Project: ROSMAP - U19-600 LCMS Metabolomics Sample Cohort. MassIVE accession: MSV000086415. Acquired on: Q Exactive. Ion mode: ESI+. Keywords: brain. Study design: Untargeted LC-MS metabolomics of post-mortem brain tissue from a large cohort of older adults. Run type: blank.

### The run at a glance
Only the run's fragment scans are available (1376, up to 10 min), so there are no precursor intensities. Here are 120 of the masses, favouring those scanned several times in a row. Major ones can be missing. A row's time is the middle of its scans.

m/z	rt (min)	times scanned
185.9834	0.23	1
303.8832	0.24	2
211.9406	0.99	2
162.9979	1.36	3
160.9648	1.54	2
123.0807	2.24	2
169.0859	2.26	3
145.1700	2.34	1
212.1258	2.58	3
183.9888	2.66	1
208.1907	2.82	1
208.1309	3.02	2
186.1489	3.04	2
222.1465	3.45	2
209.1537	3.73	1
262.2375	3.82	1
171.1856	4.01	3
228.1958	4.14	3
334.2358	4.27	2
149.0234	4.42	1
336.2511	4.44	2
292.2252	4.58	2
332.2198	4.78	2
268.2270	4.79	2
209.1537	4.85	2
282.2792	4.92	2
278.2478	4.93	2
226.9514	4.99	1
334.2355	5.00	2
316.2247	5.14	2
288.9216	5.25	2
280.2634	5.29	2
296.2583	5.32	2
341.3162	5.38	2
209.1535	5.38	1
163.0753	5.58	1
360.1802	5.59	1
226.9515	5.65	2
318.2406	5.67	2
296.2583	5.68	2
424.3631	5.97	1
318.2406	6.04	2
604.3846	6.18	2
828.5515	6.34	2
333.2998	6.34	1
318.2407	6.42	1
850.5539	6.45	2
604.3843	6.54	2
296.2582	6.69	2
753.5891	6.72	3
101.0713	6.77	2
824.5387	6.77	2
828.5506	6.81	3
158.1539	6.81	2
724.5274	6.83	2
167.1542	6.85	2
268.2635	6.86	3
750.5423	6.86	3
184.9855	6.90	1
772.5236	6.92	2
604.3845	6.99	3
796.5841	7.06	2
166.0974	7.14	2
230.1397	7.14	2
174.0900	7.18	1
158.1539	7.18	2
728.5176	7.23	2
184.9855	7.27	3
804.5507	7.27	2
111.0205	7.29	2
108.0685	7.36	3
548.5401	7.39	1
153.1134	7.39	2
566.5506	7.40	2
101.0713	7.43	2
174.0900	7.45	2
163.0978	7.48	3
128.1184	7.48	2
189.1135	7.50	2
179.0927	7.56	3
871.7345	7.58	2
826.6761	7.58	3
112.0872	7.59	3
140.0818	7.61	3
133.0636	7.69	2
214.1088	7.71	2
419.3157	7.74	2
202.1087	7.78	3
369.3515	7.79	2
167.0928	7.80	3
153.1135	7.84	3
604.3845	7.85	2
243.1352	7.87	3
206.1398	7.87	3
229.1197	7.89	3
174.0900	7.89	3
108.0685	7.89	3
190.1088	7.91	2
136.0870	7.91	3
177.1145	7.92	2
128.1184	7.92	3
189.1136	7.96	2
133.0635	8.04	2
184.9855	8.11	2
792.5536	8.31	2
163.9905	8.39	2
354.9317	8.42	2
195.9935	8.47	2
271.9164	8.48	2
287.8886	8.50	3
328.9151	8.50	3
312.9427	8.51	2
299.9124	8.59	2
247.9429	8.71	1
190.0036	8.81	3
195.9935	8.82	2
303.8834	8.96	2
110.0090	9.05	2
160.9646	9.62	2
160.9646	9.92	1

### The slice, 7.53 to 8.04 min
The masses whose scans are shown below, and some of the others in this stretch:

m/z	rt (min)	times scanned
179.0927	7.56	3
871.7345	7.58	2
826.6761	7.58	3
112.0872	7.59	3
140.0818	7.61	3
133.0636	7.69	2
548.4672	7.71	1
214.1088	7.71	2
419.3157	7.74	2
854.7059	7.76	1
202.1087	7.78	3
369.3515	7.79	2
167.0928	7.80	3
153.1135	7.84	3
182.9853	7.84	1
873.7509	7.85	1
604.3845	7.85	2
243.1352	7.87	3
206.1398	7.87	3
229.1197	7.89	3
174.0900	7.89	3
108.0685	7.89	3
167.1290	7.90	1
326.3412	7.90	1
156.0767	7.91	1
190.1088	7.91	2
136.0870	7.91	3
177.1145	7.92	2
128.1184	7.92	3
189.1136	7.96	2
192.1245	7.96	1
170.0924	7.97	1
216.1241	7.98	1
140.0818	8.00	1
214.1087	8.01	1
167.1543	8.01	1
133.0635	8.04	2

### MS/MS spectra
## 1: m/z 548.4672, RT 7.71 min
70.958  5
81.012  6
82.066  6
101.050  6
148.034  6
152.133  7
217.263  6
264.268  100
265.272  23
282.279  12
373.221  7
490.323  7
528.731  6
Tentative composition C34H62NO4+. Estimated probability 0.81. Class: Sphingolipids.
Annotated peaks: 82.066 C5H8N+ | 264.268 C18H34N+ | 282.279 C18H36NO+

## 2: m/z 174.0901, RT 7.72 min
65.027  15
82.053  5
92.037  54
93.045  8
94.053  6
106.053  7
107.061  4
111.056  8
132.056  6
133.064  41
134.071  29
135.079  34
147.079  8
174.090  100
Losses from the precursor: HCN to 147.079.

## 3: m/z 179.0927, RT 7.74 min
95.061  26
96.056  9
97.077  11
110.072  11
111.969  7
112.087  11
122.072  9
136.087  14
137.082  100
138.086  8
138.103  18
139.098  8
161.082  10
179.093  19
Likely formula C8H10N4O ([M+H]+, ion C8H11N4O+). Estimated probability 0.84.
Annotated peaks: 95.061 C5H7N2+ | 96.056 C4H6N3+ | 97.077 C5H9N2+ | 110.072 C5H8N3+ | 112.087 C5H10N3+ | 122.072 C6H8N3+ | 136.087 C7H10N3+ | 137.082 C6H9N4+ | 161.082 C8H9N4+ | 179.093 C8H11N4O+ (precursor)

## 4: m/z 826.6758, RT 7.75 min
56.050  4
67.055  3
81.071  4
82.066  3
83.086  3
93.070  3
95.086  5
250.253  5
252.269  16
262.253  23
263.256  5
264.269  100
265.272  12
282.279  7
Probably HexCer 42:2;O3, C48H91NO9, as [M+H]+. Estimated probability 0.87.
Annotated peaks: 81.071 C6H9+ | 95.086 C7H11+ | 250.253 C17H32N+ | 252.269 C17H34N+ | 262.253 C18H32N+ | 264.269 C18H34N+ | 282.279 C18H36NO+

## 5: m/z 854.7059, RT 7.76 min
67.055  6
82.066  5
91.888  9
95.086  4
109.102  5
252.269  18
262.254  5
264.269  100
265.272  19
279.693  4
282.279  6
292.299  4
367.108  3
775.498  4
Tentative composition C50H96NO9+. Estimated probability 0.66.
Annotated peaks: 67.055 C5H7+ | 82.066 C5H8N+ | 95.086 C7H11+ | 109.102 C8H13+ | 252.269 C17H34N+ | 262.254 C18H32N+ | 264.269 C18H34N+ | 282.279 C18H36NO+

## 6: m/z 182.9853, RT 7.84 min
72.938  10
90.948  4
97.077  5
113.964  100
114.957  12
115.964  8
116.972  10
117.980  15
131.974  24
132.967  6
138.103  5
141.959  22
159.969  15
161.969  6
Reads as inorganic or metal-containing ion. Estimated probability 0.80.

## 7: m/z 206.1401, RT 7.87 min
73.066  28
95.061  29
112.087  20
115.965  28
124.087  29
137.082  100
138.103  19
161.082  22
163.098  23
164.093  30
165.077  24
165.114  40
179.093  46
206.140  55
Tentative composition C10H16N5+. Estimated probability 0.68.
Annotated peaks: 95.061 C5H7N2+ | 112.087 C5H10N3+ | 124.087 C6H10N3+ | 137.082 C6H9N4+ | 138.103 C7H12N3+ | 161.082 C8H9N4+ | 163.098 C8H11N4+ | 164.093 C7H10N5+ | 165.114 C8H13N4+ | 206.140 C10H16N5+ (precursor)

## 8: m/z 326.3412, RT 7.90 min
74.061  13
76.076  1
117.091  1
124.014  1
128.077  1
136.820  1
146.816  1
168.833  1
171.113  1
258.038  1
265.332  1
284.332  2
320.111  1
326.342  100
The ion is C21H44NO+. This scan alone may not settle the call. Estimated probability 0.91.
Annotated peaks: 74.061 C3H8NO+ | 76.076 C3H10NO+ | 284.332 C19H42N+ | 326.342 C21H44NO+ (precursor)

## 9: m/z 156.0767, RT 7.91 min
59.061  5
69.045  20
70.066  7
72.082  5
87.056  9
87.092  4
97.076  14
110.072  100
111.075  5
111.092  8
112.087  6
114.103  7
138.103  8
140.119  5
[M+H]+ of C6H9N3O2; best candidate, uncertain: histidine, NC(Cc1c[nH]cn1)C(=O)O. Estimated probability 0.63.
Structure candidates for C6H9N3O2 [M+H]+, most likely first: histidine, NC(Cc1c[nH]cn1)C(=O)O: 63% | something else: 37%
Annotated peaks: 59.061 C2H7N2+ | 69.045 C3H5N2+ | 70.066 C4H8N+ | 72.082 C4H10N+ | 87.056 C3H7N2O+ | 97.076 C5H9N2+ | 110.072 C5H8N3+ | 112.087 C5H10N3+

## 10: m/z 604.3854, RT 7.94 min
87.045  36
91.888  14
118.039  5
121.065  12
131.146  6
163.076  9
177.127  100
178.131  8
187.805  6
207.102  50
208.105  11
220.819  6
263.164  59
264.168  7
Likely Cc1cc(CCC(=O)OCCOCCOCCOC(=O)CCc2cc(C)c(O)c(C(C)(C)C)c2)cc(C(C)(C)C)c1O (C34H50O8, [M+NH4]+). Estimated probability 0.84.
Structure candidates for C34H50O8 [M+NH4]+, most likely first: Cc1cc(CCC(=O)OCCOCCOCCOC(=O)CCc2cc(C)c(O)c(C(C)(C)C)c2)cc(C(C)(C)C)c1O: 84% | something else: 16%
Annotated peaks: 87.045 C4H7O2+ | 121.065 C8H9O+ | 163.076 C10H11O2+ | 177.127 C12H17O+ (piece *Cc1cc(C)c(O)c(C(C)(C)C)c1) | 207.102 C12H15O3+ | 263.164 C16H23O3+ (piece *CCOC(=O)CCc1cc(C)c(O)c(C(C)(C)C)c1)

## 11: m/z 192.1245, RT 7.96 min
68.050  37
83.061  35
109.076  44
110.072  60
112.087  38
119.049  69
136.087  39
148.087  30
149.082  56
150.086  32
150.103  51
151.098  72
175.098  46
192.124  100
Tentative composition C9H14N5+. Estimated probability 0.88.
Annotated peaks: 68.050 C4H6N+ | 83.061 C4H7N2+ | 109.076 C6H9N2+ | 110.072 C5H8N3+ | 112.087 C5H10N3+ | 136.087 C7H10N3+ | 148.087 C8H10N3+ | 149.082 C7H9N4+ | 150.103 C8H12N3+ | 151.098 C7H11N4+ | 175.098 C9H11N4+ | 192.124 C9H14N5+ (precursor)

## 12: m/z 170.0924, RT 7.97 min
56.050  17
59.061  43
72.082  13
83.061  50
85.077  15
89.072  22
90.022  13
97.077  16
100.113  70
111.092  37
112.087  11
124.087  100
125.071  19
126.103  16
Likely formula C7H11N3O2 ([M+H]+, ion C7H12N3O2+). Estimated probability 0.79.
Structure candidates, most likely first: 1-Methyl-L-histidine, Cn1cnc(CC(N)C(=O)O)c1 as [M+H]+: 6% | 3-methylhistidine, C[n+]1c[nH]cc1CC(N)C(=O)O as [M+H]+: 6% | 2-(1H-imidazol-5-ylmethylamino)propanoic acid, CC(NCc1cnc[nH]1)C(=O)O as [M+H]+: 4% | something else: 84%
Annotated peaks: 56.050 C3H6N+ | 59.061 C2H7N2+ | 72.082 C4H10N+ | 83.061 C4H7N2+ | 85.077 C4H9N2+ | 89.072 C3H9N2O+ | 97.077 C5H9N2+ | 111.092 C6H11N2+ | 112.087 C5H10N3+ | 124.087 C6H10N3+ | 125.071 C6H9N2O+ | 126.103 C6H12N3+

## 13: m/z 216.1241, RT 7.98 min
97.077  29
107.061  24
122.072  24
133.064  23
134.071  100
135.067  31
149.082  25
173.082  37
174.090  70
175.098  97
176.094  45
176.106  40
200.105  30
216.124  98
The ion is C11H14N5+. This scan alone may not settle the call. Estimated probability 0.93.
Annotated peaks: 97.077 C5H9N2+ | 107.061 C6H7N2+ | 122.072 C6H8N3+ | 133.064 C7H7N3+• | 134.071 C7H8N3+ | 135.067 C6H7N4+ | 149.082 C7H9N4+ | 173.082 C9H9N4+ | 174.090 C9H10N4+• | 175.098 C9H11N4+ | 176.094 C8H10N5+ | 176.106 C9H12N4+• | 200.105 C11H12N4+• | 216.124 C11H14N5+ (precursor)

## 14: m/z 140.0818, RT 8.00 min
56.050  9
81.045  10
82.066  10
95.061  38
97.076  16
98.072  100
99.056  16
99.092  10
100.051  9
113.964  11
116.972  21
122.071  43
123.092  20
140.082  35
Likely formula C6H9N3O ([M+H]+, ion C6H10N3O+). Estimated probability 0.84.
Annotated peaks: 56.050 C3H6N+ | 81.045 C4H5N2+ | 82.066 C5H8N+ | 95.061 C5H7N2+ | 97.076 C5H9N2+ | 98.072 C4H8N3+ | 99.056 C4H7N2O+ | 100.051 C3H6N3O+ | 122.071 C6H8N3+ | 140.082 C6H10N3O+ (precursor)

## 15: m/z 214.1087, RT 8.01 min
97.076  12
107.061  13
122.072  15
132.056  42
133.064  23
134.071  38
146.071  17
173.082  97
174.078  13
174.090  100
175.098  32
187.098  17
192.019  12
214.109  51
The ion is C11H12N5+. This scan alone may not settle the call. Estimated probability 0.95.
Annotated peaks: 97.076 C5H9N2+ | 107.061 C6H7N2+ | 122.072 C6H8N3+ | 132.056 C7H6N3+ | 133.064 C7H7N3+• | 134.071 C7H8N3+ | 146.071 C8H8N3+ | 173.082 C9H9N4+ | 174.078 C8H8N5+ | 174.090 C9H10N4+• | 175.098 C9H11N4+ | 187.098 C10H11N4+ | 214.109 C11H12N5+ (precursor)

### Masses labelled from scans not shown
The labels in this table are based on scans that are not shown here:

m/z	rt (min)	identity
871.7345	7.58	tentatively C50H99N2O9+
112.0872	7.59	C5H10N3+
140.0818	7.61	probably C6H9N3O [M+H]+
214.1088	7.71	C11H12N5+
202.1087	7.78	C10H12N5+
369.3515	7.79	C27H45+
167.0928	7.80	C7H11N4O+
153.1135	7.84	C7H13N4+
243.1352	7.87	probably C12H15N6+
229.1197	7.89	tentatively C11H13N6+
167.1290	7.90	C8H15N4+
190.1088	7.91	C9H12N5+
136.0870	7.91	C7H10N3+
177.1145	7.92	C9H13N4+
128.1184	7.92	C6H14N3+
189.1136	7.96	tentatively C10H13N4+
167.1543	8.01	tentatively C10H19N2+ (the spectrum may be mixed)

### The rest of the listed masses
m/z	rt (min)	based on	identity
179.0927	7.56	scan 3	probably C8H10N4O [M+H]+
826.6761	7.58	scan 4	likely HexCer 42:2;O3, C48H91NO9 [M+H]+
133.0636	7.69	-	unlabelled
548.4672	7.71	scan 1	tentatively C34H62NO4+
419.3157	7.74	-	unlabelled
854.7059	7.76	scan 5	tentatively C50H96NO9+
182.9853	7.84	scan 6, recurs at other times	probably an inorganic or metal-containing ion (perhaps background, or a peak's tail)
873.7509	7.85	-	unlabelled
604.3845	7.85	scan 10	likely Cc1cc(CCC(=O)OCCOCCOCCOC(=O)CCc2cc(C)c(O)c(C(C)(C)C)c2)cc(C(C)(C)C)c1O, C34H50O8 [M+NH4]+, usually a lab contaminant
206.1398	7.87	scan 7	tentatively C10H16N5+
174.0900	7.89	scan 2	unlabelled
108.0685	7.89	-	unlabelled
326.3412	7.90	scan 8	probably C21H44NO+
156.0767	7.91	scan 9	tentatively histidine, C6H9N3O2 [M+H]+
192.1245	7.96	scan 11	tentatively C9H14N5+
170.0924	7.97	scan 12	probably C7H11N3O2 [M+H]+
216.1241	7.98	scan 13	probably C11H14N5+
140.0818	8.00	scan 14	probably C6H9N3O [M+H]+
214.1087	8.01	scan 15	probably C11H12N5+
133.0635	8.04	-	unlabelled